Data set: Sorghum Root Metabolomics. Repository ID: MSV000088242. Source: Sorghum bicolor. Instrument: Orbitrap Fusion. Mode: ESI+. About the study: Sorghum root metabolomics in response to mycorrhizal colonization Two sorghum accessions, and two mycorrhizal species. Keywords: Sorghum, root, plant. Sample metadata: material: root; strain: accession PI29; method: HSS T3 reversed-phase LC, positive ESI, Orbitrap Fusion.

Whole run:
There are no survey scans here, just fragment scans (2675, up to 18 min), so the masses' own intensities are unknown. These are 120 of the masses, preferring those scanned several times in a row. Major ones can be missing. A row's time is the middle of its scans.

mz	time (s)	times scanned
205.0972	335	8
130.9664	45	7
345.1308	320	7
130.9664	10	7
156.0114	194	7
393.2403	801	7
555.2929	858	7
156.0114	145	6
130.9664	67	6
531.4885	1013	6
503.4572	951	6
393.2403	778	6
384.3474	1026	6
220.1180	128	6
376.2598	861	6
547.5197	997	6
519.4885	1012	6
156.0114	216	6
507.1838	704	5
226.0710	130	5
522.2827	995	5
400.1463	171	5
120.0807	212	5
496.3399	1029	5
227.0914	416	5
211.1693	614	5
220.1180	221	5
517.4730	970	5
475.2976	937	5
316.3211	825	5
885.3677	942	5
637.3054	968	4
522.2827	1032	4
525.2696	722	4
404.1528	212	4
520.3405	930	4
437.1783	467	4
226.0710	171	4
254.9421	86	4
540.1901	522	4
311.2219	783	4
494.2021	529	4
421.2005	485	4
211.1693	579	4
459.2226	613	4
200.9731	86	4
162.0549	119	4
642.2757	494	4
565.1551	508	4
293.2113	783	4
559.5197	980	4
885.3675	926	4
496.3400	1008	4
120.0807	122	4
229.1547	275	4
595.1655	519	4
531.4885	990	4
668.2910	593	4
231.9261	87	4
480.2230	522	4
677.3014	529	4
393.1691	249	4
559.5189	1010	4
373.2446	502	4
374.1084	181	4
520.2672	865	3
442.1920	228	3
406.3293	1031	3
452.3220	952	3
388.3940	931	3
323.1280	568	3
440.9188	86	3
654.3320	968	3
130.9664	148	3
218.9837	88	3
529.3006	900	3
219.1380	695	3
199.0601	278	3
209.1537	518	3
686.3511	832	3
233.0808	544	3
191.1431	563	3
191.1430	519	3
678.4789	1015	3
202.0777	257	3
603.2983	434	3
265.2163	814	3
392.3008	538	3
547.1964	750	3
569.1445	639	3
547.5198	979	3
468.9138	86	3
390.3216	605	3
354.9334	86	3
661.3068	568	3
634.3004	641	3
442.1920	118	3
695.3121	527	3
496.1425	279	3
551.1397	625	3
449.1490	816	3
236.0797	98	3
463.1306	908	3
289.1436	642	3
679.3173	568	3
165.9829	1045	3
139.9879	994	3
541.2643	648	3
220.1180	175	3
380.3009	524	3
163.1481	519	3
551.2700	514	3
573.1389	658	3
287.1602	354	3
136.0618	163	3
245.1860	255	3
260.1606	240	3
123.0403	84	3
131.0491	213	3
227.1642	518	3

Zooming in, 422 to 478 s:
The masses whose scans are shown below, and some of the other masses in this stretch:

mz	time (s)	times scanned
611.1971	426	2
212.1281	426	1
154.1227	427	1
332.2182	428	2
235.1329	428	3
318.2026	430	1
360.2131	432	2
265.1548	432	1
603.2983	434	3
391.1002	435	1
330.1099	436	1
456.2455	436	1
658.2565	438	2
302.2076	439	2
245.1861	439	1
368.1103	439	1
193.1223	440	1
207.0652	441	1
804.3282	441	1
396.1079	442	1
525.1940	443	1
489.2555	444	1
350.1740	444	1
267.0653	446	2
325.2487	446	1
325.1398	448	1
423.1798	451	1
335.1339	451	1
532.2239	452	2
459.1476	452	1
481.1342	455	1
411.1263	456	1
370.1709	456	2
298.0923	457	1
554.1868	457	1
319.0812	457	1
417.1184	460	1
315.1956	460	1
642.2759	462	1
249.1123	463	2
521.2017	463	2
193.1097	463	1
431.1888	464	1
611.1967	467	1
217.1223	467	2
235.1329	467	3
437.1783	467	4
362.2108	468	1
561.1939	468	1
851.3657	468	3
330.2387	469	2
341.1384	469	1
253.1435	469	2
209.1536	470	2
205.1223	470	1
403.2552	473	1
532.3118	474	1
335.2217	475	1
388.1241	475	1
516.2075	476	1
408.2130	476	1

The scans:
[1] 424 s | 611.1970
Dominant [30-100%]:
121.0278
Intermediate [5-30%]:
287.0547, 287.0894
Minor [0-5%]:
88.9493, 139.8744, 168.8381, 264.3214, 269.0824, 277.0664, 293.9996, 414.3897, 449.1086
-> Composition C28H35O15+; not identified further. Confidence 0.98.
Fragment ions:
  121.0278 C7H5O2+
  287.0547 C15H11O6+

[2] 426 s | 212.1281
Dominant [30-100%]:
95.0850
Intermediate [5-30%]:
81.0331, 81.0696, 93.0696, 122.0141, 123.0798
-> Composition C11H18NO3+; not identified further. Confidence 1.00. Class: Carboxylic acids and derivatives.
Fragment ions:
  81.0331 C5H5O+
  81.0696 C6H9+
  93.0696 C7H9+
  95.0850 C7H11+
  123.0798 C8H11O+

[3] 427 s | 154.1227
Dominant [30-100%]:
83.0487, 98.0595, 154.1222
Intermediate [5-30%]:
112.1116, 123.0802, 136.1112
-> Composition C9H16NO+; not identified further. Confidence 1.00.
Fragment ions:
  83.0487 C5H7O+
  98.0595 C5H8NO+
  112.1116 C7H14N+
  123.0802 C8H11O+
  136.1112 C9H14N+
  154.1222 C9H16NO+ precursor

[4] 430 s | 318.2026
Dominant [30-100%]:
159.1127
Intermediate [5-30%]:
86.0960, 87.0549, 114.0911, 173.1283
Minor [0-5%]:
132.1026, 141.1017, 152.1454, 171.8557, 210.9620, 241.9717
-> Likely formula C14H27N3O5 ([M+H]+, ion C14H28N3O5+). Confidence 0.96. Class: Carboxylic acids and derivatives.
Fragment ions:
  86.0960 C5H12N+
  87.0549 C3H7N2O+
  114.0911 C6H12NO+
  159.1127 C7H15N2O2+
  173.1283 C8H17N2O2+
Ranked candidates for C14H27N3O5 [M+H]+:
  Ser-Val-Leu, CC(C)CC(NC(=O)C(NC(=O)C(N)CO)C(C)C)C(=O)O 0.14
  Ser-Val-Ile, CCC(C)C(NC(=O)C(NC(=O)C(N)CO)C(C)C)C(=O)O 0.07
  none of these 0.79

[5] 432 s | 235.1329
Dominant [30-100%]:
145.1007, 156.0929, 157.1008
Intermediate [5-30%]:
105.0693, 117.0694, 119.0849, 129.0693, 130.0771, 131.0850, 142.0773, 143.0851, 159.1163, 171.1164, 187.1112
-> Likely formula C14H18O3 ([M+H]+, ion C14H19O3+). Confidence 0.76.
Fragment ions:
  105.0693 C8H9+
  117.0694 C9H9+
  119.0849 C9H11+
  129.0693 C10H9+
  130.0771 C10H10+•
  131.0850 C10H11+
  142.0773 C11H10+•
  143.0851 C11H11+
  145.1007 C11H13+
  156.0929 C12H12+•
  157.1008 C12H13+
  159.1163 C12H15+
  171.1164 C13H15+
  187.1112 C13H15O+
Ranked candidates for C14H18O3 [M+H]+:
  Pterosin G, Cc1cc2c(c(C)c1CCO)C(=O)C(CO)C2 0.07
  CC1=CC2CC(C)(C)C(O)C2C2=C1COC2=O 0.04
  none of these 0.89

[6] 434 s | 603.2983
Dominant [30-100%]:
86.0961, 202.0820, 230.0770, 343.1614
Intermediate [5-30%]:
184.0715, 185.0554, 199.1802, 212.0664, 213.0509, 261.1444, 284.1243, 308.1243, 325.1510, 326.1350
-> Likely formula C25H42N6O11 ([M+H]+, ion C25H43N6O11+). Confidence 0.99. Class: Carboxylic acids and derivatives.
Fragment ions:
  86.0961 C5H12N+
  184.0715 C7H10N3O3+
  199.1802 C11H23N2O+
  202.0820 C7H12N3O4+
  212.0664 C8H10N3O4+
  213.0509 C9H5N6O+
  230.0770 C8H12N3O5+
  284.1243 C14H20O6+•
  343.1614 C16H25NO7+•

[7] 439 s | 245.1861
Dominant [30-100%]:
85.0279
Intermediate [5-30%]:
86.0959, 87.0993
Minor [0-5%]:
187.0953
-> Composition C12H25N2O3+; not identified further. Confidence 0.99.
Fragment ions:
  85.0279 C4H5O2+
  86.0959 C5H12N+

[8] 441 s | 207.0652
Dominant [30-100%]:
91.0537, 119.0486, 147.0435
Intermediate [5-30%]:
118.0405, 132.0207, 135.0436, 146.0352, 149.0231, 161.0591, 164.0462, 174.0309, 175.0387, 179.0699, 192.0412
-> Sinapic acid, C11H12O5, [M+H-H2O]+, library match (level 2). SMILES COc1cc(C=CC(=O)O)cc(OC)c1O. (Phenylpropanoids and polyketides / Cinnamic acids and derivatives).
Fragment ions:
  91.0537 C7H7+ benzyl/tropylium
  119.0486 C8H7O+
  135.0436 C8H7O2+
  146.0352 C9H6O2+•
  147.0435 C9H7O2+ coumaroyl acylium
  149.0231 C8H5O3+
  164.0462 C9H8O3+•
  174.0309 C10H6O3+•
  175.0387 C10H7O3+
  179.0699 C10H11O3+
  192.0412 C10H8O4+•

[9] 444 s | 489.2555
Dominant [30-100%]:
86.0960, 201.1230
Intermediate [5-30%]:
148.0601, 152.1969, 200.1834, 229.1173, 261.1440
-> Composition C21H37N4O9+; not identified further. Confidence 0.99. Class: Polypeptides.
Fragment ions:
  86.0960 C5H12N+
  148.0601 C5H10NO4+
  201.1230 C9H17N2O3+
  229.1173 C10H17N2O4+
  261.1440 C11H21N2O5+

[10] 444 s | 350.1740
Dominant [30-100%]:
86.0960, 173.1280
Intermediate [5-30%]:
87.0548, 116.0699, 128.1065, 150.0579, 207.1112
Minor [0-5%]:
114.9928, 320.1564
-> Likely formula C14H27N3O5S ([M+H]+, ion C14H28N3O5S+). Confidence 0.98. Class: Carboxylic acids and derivatives.
Fragment ions:
  86.0960 C5H12N+
  87.0548 C3H7N2O+
  116.0699 C5H10NO2+
  128.1065 C7H14NO+
  150.0579 C5H12NO2S+
  173.1280 C8H17N2O2+
  207.1112 C11H15N2O2+
Ranked candidates for C14H27N3O5S [M+H]+:
  Ser-Ile-Met, CCC(C)C(NC(=O)C(N)CO)C(=O)NC(CCSC)C(=O)O 0.11
  Ser-Leu-Met, CSCCC(NC(=O)C(CC(C)C)NC(=O)C(N)CO)C(=O)O 0.06
  none of these 0.83

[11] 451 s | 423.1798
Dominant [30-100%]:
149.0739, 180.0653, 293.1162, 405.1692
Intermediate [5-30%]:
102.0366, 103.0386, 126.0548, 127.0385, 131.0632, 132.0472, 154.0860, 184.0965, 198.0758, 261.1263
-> Likely formula C17H30N2O8S ([M+H]+, ion C17H31N2O8S+). Confidence 0.97.
Fragment ions:
  102.0366 C4H8NS+
  103.0386 C4H7O3+
  126.0548 C6H8NO2+
  127.0385 C6H7O3+
  131.0632 C5H11N2S+
  132.0472 C5H10NOS+
  149.0739 C5H13N2OS+
  154.0860 C8H12NO2+
  180.0653 C9H10NO3+
  184.0965 C9H14NO3+
  198.0758 C9H12NO4+
  261.1263 C11H21N2O3S+
  293.1162 C11H21N2O5S+
Ranked candidates for C17H30N2O8S [M+H]+:
  CC(C)(CO)C(O)C(=O)NCCC(=O)NCCSC(=O)CC(O)CCC(=O)O 0.11
  CC(O)(CC(=O)O)CC(=O)SCCNC(=O)CCNC(=O)C(O)C(C)(C)CO (in silico) 0.05
  none of these 0.84

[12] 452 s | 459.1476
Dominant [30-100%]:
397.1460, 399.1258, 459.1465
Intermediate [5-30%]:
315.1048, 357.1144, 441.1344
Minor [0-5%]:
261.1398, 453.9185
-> Likely formula C18H28O12 ([M+Na]+, ion C18H28NaO12+). Confidence 0.82.
Fragment ions:
  315.1048 C12H20NaO8+
  357.1144 C14H22NaO9+
  397.1460 C17H26NaO9+
  399.1258 C16H24NaO10+
  441.1344 C18H26NaO11+
  459.1465 C18H28NaO12+ precursor

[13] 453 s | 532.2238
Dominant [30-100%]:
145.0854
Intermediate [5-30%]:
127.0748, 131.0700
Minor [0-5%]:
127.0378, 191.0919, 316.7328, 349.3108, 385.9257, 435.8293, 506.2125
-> Likely formula C20H34O15 ([M+NH4]+, ion C20H38NO15+). Confidence 0.97.
Fragment ions:
  127.0748 C7H11O2+
  131.0700 C6H11O3+
  145.0854 C7H13O3+

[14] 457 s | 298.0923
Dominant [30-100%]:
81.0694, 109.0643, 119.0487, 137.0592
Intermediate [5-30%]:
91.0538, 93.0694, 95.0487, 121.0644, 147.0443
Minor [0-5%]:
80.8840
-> Composition C13H16NO7+; not identified further. Confidence 0.99. Class: Carboxylic acids and derivatives.
Fragment ions:
  81.0694 C6H9+
  91.0538 C7H7+
  93.0694 C7H9+
  95.0487 C6H7O+
  109.0643 C7H9O+
  119.0487 C8H7O+
  121.0644 C8H9O+
  137.0592 C8H9O2+
  147.0443 C9H7O2+

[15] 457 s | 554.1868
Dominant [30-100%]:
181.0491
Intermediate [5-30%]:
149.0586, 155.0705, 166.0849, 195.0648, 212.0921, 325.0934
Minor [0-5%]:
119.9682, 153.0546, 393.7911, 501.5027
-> Composition C25H32NO13+; not identified further. Confidence 0.99. Class: Tannins.
Fragment ions:
  149.0586 C9H9O2+
  155.0705 C8H11O3+
  166.0849 C9H12NO2+
  181.0491 C9H9O4+
  195.0648 C10H11O4+

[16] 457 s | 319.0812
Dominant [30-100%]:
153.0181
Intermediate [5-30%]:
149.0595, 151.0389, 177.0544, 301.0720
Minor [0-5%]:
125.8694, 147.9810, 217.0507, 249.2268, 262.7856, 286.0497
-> Likely formula C16H14O7 ([M+H]+, ion C16H15O7+). Confidence 0.97.
Fragment ions:
  149.0595 C9H9O2+
  151.0389 C8H7O3+
  153.0181 C7H5O4+
  177.0544 C10H9O3+

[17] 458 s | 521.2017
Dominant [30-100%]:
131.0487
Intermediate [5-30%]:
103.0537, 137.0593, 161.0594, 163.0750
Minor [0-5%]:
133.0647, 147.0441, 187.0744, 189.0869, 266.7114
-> Composition C26H33O11+; not identified further. Confidence 1.00.
Fragment ions:
  103.0537 C8H7+
  131.0487 C9H7O+
  133.0647 C9H9O+
  137.0593 C8H9O2+
  161.0594 C10H9O2+
  163.0750 C10H11O2+

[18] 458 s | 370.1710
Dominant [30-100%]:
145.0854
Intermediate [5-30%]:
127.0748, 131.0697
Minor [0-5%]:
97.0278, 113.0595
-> Tentative composition C14H28NO10+. Confidence 0.64.
Fragment ions:
  113.0595 C6H9O2+
  127.0748 C7H11O2+
  131.0697 C6H11O3+
  145.0854 C7H13O3+

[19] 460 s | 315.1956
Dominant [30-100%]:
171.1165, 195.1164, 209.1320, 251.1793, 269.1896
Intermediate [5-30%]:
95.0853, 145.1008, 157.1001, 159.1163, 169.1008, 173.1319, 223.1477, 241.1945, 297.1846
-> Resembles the [M+H]+ spectrum of 7beta,18-Dihydroxykaurenolide (C=C1CC23CC1CCC2C1(C)CCCC2(CO)C(=O)OC(C21)C3O, m/z 333.2060); the precursor differs by -H2O. That gives C20H27O3+. Suggests water lost: an anhydro form, or an in-source dehydration ion of the same compound. The formula is firmer than the structure.
Fragment ions:
  95.0853 C7H11+
  145.1008 C11H13+
  157.1001 C12H13+
  159.1163 C12H15+
  169.1008 C13H13+
  171.1165 C13H15+
  173.1319 C13H17+
  195.1164 C15H15+
  209.1320 C16H17+
  223.1477 C17H19+
  241.1945 C18H25+
  251.1793 C19H23+
  269.1896 C19H25O+
  297.1846 C20H25O2+

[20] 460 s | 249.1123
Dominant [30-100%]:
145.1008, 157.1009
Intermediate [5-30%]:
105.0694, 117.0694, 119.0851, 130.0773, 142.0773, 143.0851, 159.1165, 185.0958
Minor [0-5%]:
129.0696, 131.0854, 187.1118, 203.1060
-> Likely formula C14H16O4 ([M+H]+, ion C14H17O4+). Confidence 0.72.
Fragment ions:
  105.0694 C8H9+
  117.0694 C9H9+
  119.0851 C9H11+
  129.0696 C10H9+
  130.0773 C10H10+•
  143.0851 C11H11+
  145.1008 C11H13+
  157.1009 C12H13+
  159.1165 C12H15+
  185.0958 C13H13O+

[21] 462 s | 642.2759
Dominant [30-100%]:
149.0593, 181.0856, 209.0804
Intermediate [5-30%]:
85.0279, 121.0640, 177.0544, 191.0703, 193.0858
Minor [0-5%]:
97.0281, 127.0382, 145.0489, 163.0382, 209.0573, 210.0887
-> Likely formula C30H40O14 ([M+NH4]+, ion C30H44NO14+). Confidence 0.99.
Fragment ions:
  85.0279 C4H5O2+
  121.0640 C8H9O+
  145.0489 C6H9O4+
  149.0593 C9H9O2+
  177.0544 C10H9O3+
  181.0856 C10H13O3+
  191.0703 C11H11O3+
  193.0858 C11H13O3+
  209.0804 C11H13O4+

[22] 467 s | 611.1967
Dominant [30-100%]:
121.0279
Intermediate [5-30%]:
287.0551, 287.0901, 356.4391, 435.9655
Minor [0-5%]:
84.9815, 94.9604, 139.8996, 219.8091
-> Composition C28H35O15+; not identified further. Confidence 0.98.
Fragment ions:
  121.0279 C7H5O2+
  287.0901 C16H15O5+

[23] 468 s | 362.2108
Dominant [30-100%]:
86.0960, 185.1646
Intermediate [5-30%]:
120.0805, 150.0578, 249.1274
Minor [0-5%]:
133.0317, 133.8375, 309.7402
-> Likely formula C16H31N3O4S ([M+H]+, ion C16H32N3O4S+). Confidence 0.95. Class: Polypeptides.
Fragment ions:
  86.0960 C5H12N+
  120.0805 C8H10N+
  150.0578 C5H12NO2S+
  185.1646 C10H21N2O+
Ranked candidates for C16H31N3O4S [M+H]+:
  Ile-Val-Met, CCC(C)C(N)C(=O)NC(C(=O)NC(CCSC)C(=O)O)C(C)C 0.19
  Leu-Val-Met, CSCCC(NC(=O)C(NC(=O)C(N)CC(C)C)C(C)C)C(=O)O 0.05
  Val-Ile-Met, CCC(C)C(NC(=O)C(N)C(C)C)C(=O)NC(CCSC)C(=O)O 0.04
  none of these 0.72

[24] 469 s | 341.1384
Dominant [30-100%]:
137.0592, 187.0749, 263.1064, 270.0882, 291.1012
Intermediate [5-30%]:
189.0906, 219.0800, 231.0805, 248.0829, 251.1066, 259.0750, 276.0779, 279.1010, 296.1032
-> Composition C20H21O5+; not identified further. Confidence 1.00.
Fragment ions:
  137.0592 C8H9O2+
  187.0749 C12H11O2+
  189.0906 C12H13O2+
  219.0800 C16H11O+
  231.0805 C17H11O+
  248.0829 C17H12O2+•
  251.1066 C17H15O2+
  259.0750 C18H11O2+
  263.1064 C18H15O2+
  270.0882 C16H14O4+•
  276.0779 C18H12O3+•
  279.1010 C18H15O3+
  291.1012 C19H15O3+
  296.1032 C18H16O4+•

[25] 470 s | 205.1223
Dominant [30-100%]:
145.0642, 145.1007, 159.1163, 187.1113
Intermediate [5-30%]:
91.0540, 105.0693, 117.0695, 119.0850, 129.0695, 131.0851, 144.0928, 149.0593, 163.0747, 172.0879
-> Composition C13H17O2+; not identified further. Confidence 1.00.
Fragment ions:
  91.0540 C7H7+
  105.0693 C8H9+
  117.0695 C9H9+
  119.0850 C9H11+
  129.0695 C10H9+
  131.0851 C10H11+
  144.0928 C11H12+•
  145.0642 C10H9O+
  145.1007 C11H13+
  149.0593 C9H9O2+
  159.1163 C12H15+
  163.0747 C10H11O2+
  172.0879 C12H12O+•
  187.1113 C13H15O+

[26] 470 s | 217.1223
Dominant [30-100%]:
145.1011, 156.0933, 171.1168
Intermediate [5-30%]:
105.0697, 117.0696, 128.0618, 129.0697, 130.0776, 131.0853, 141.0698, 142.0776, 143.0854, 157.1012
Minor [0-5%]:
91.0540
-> Composition C14H17O2+; not identified further. Confidence 1.00.
Fragment ions:
  91.0540 C7H7+
  105.0697 C8H9+
  117.0696 C9H9+
  129.0697 C10H9+
  130.0776 C10H10+•
  131.0853 C10H11+
  141.0698 C11H9+
  142.0776 C11H10+•
  143.0854 C11H11+
  145.1011 C11H13+
  156.0933 C12H12+•
  157.1012 C12H13+
  171.1168 C13H15+

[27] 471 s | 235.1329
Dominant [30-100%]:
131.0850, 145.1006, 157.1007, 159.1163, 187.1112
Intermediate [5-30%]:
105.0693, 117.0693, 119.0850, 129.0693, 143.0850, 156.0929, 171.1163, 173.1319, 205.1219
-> Level 3: related to the [M+H-H2O]+ ion of a known compound, C=C1C(=O)OC2C1CCC(C)C(CCC(=O)O)C2(C)O, with -CH2O (-30.0106 Da). Ion formula C14H19O3+. The formula is firmer than the structure.
Fragment ions:
  105.0693 C8H9+
  117.0693 C9H9+
  119.0850 C9H11+
  129.0693 C10H9+
  131.0850 C10H11+
  143.0850 C11H11+
  145.1006 C11H13+
  156.0929 C12H12+•
  157.1007 C12H13+
  159.1163 C12H15+
  171.1163 C13H15+
  173.1319 C13H17+
  187.1112 C13H15O+

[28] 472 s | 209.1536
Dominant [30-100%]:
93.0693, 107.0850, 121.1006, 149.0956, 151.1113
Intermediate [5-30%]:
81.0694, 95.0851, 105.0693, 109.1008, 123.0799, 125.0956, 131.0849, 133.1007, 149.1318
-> Likely formula C13H20O2 ([M+H]+, ion C13H21O2+). Confidence 0.87.
Fragment ions:
  81.0694 C6H9+
  93.0693 C7H9+
  95.0851 C7H11+
  105.0693 C8H9+
  107.0850 C8H11+
  109.1008 C8H13+
  121.1006 C9H13+
  123.0799 C8H11O+
  125.0956 C8H13O+
  131.0849 C10H11+
  133.1007 C10H13+
  149.0956 C10H13O+
  149.1318 C11H17+
  151.1113 C10H15O+

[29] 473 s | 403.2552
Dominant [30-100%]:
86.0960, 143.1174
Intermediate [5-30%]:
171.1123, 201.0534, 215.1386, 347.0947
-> Likely formula C18H34N4O6 ([M+H]+, ion C18H35N4O6+). Confidence 0.95.
Fragment ions:
  86.0960 C5H12N+
  143.1174 C7H15N2O+
  171.1123 C8H15N2O2+
  201.0534 C12H9O3+
  215.1386 C10H19N2O3+

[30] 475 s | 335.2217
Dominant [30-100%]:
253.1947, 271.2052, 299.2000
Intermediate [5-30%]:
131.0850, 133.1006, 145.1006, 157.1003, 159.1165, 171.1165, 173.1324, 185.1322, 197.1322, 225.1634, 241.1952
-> Composition C20H31O4+; not identified further. Confidence 0.99.
Fragment ions:
  131.0850 C10H11+
  133.1006 C10H13+
  145.1006 C11H13+
  157.1003 C12H13+
  159.1165 C12H15+
  171.1165 C13H15+
  173.1324 C13H17+
  185.1322 C14H17+
  225.1634 C17H21+
  241.1952 C18H25+
  253.1947 C19H25+
  271.2052 C19H27O+
  299.2000 C20H27O2+

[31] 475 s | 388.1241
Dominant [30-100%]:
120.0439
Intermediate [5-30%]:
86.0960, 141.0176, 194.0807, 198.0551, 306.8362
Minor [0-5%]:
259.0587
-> Composition C16H22NO10+; not identified further. Confidence 0.98.
Fragment ions:
  86.0960 C5H12N+
  120.0439 C7H6NO+
  141.0176 C6H5O4+
  194.0807 C10H12NO3+
  198.0551 C12H8NO2+
  259.0587 C14H11O5+

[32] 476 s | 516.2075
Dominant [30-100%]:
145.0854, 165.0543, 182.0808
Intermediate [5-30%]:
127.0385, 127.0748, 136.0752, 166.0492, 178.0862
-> Formula only (level 4): ion C23H34NO12+; adduct uncertain.
Fragment ions:
  127.0385 C6H7O3+
  127.0748 C7H11O2+
  145.0854 C7H13O3+
  165.0543 C9H9O3+
  166.0492 C8H8NO3+
  178.0862 C10H12NO2+
  182.0808 C9H12NO3+

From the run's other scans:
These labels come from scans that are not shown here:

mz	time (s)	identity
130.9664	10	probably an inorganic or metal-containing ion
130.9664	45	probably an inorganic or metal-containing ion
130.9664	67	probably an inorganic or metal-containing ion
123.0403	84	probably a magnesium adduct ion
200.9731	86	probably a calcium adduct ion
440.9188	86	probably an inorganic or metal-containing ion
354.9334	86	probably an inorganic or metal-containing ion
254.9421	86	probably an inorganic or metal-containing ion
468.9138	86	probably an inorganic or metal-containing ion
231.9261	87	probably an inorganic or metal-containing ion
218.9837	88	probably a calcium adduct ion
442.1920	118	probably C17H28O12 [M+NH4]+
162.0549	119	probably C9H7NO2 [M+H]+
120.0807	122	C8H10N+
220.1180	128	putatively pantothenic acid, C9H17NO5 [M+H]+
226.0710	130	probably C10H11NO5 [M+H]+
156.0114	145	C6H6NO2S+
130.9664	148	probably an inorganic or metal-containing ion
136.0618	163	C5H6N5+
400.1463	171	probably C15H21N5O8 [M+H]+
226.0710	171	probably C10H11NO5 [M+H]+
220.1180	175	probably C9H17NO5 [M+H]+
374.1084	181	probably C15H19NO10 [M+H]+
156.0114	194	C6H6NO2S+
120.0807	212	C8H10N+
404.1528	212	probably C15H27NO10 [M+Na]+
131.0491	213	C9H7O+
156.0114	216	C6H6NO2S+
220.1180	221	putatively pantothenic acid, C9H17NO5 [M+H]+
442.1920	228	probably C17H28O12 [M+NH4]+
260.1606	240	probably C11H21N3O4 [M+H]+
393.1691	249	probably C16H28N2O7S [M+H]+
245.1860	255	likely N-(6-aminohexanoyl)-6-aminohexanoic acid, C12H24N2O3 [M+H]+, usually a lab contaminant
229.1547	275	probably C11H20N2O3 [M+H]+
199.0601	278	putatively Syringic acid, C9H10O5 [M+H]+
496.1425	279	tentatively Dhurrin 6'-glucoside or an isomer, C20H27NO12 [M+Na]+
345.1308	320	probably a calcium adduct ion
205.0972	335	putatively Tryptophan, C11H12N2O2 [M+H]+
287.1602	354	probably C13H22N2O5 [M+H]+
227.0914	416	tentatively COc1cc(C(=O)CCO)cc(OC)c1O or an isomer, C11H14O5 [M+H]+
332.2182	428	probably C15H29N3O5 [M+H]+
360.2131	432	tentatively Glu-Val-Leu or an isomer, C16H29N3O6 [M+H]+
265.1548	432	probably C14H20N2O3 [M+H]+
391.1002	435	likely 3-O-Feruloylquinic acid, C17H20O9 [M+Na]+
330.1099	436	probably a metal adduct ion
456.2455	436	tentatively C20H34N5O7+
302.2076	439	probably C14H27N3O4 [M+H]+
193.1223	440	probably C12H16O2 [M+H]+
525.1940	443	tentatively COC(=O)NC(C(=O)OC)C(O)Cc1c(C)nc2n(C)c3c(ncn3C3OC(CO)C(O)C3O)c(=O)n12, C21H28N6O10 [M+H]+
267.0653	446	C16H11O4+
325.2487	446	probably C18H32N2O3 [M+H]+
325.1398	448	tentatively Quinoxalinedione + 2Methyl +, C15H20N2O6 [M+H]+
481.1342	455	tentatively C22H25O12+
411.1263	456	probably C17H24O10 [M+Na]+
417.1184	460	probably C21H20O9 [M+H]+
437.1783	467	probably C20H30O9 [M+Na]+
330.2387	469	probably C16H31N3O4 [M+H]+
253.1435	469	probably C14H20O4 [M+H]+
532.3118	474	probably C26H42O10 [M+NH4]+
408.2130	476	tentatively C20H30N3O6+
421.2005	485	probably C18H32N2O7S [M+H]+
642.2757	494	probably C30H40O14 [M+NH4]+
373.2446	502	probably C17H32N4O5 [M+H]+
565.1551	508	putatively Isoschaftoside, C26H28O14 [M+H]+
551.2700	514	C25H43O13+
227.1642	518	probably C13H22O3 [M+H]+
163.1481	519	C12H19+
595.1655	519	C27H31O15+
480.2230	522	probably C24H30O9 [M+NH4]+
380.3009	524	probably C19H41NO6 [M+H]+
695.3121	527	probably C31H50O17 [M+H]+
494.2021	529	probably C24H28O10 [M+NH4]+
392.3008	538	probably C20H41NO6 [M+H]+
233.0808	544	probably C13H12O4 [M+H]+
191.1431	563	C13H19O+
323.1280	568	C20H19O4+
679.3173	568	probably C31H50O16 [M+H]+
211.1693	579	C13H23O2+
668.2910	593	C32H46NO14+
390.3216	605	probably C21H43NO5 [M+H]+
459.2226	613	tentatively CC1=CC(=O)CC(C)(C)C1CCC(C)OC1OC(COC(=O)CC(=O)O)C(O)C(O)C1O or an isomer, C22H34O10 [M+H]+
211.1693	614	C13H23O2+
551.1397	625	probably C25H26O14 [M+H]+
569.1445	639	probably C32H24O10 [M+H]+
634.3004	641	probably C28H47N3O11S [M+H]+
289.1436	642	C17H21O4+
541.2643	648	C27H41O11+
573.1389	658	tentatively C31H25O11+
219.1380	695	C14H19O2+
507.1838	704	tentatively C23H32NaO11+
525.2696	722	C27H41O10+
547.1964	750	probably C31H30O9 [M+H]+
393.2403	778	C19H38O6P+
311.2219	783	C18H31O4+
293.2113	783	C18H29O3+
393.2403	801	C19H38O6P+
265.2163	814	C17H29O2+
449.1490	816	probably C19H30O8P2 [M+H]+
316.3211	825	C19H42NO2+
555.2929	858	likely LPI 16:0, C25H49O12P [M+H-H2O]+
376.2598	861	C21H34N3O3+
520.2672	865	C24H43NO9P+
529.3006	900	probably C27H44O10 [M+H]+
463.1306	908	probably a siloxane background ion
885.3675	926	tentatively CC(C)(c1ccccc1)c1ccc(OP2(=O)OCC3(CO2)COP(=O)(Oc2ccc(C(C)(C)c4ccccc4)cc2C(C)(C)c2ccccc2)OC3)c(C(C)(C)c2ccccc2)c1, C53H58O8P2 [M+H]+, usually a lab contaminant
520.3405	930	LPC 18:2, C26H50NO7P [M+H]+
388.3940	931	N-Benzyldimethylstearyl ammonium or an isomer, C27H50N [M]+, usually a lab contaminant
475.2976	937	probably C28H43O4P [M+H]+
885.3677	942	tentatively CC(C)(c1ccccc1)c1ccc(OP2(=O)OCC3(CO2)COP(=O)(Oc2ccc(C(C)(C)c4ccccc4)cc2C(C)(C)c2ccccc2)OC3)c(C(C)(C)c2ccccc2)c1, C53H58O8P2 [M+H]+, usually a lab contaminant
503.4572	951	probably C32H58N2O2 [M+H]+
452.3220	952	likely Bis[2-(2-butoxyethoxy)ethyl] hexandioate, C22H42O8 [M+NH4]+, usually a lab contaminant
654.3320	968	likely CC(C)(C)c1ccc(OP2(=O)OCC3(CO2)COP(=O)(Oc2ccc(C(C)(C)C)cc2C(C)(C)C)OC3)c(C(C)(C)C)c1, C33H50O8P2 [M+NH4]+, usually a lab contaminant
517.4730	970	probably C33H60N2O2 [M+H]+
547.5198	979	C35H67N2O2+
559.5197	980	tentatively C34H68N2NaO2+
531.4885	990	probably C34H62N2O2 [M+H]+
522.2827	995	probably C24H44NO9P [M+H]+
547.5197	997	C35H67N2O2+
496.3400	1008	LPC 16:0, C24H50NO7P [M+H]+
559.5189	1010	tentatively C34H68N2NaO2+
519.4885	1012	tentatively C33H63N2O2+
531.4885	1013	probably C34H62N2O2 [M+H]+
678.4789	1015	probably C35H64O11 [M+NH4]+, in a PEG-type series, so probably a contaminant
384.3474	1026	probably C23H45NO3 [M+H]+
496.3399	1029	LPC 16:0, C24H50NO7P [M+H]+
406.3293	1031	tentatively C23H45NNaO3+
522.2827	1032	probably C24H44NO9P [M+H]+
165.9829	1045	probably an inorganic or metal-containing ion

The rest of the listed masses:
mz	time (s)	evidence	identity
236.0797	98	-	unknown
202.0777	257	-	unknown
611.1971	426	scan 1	C28H35O15+
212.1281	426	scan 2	C11H18NO3+
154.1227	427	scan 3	C9H16NO+
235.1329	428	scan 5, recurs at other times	probably C14H18O3 [M+H]+ (perhaps background, or a peak's tail)
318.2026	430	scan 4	probably C14H27N3O5 [M+H]+
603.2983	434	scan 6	probably C25H42N6O11 [M+H]+
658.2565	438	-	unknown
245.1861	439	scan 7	C12H25N2O3+
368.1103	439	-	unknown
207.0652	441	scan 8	putatively Sinapic acid, C11H12O5 [M+H-H2O]+
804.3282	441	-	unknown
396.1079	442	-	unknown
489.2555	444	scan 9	C21H37N4O9+
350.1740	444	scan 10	probably C14H27N3O5S [M+H]+
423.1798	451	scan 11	probably C17H30N2O8S [M+H]+
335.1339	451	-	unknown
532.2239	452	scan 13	probably C20H34O15 [M+NH4]+
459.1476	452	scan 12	probably C18H28O12 [M+Na]+
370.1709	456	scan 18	tentatively C14H28NO10+
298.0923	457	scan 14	C13H16NO7+
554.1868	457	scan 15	C25H32NO13+
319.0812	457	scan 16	probably C16H14O7 [M+H]+
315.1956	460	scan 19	C20H27O3+
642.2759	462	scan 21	probably C30H40O14 [M+NH4]+
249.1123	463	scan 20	probably C14H16O4 [M+H]+
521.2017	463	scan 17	C26H33O11+
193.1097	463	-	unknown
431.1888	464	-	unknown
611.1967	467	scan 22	C28H35O15+
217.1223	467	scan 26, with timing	probably [M+H-2H2O]+ of the molecule that gives 253.1435 (C14H20O4)
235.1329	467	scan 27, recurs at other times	C14H19O3+ (perhaps background, or a peak's tail)
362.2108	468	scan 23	probably C16H31N3O4S [M+H]+
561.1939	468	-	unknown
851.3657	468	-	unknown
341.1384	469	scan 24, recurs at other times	C20H21O5+ (perhaps background, or a peak's tail)
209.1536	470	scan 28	probably C13H20O2 [M+H]+
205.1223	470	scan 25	C13H17O2+
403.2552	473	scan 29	probably C18H34N4O6 [M+H]+
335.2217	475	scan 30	C20H31O4+
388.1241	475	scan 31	C16H22NO10+
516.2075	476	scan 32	C23H34NO12+
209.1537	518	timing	probably [M+H-H2O]+ of the molecule that gives 227.1642 (C13H22O3)
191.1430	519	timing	probably [M+H-2H2O]+ of the molecule that gives 227.1642 (C13H22O3)
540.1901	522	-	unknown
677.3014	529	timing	probably [M+H-H2O]+ of the molecule that gives 695.3121 (C31H50O17)
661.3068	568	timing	probably [M+H-H2O]+ of the molecule that gives 679.3173 (C31H50O16)
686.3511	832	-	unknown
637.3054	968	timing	probably [M+H]+ of the molecule that gives 654.3320 (C33H50O8P2), usually a lab contaminant
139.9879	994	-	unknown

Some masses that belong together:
- At 469 s, 2 masses probably come from one molecule, C14H20O4: 253.1435 [M+H]+ and 217.1223 [M+H-2H2O]+.
- At 518 s, 3 masses probably come from one molecule, C13H22O3: 227.1642 [M+H]+, 209.1537 [M+H-H2O]+ and 191.1430 [M+H-2H2O]+.
- At 527 s, 2 masses probably come from one molecule, C31H50O17: 695.3121 [M+H]+ and 677.3014 [M+H-H2O]+.
- At 568 s, 2 masses probably come from one molecule, C31H50O16: 679.3173 [M+H]+ and 661.3068 [M+H-H2O]+.
- At 968 s, 2 masses probably come from one molecule, likely CC(C)(C)c1ccc(OP2(=O)OCC3(CO2)COP(=O)(Oc2ccc(C(C)(C)C)cc2C(C)(C)C)OC3)c(C(C)(C)C)c1 (C33H50O8P2), usually a lab contaminant: 654.3320 [M+NH4]+ and 637.3054 [M+H]+.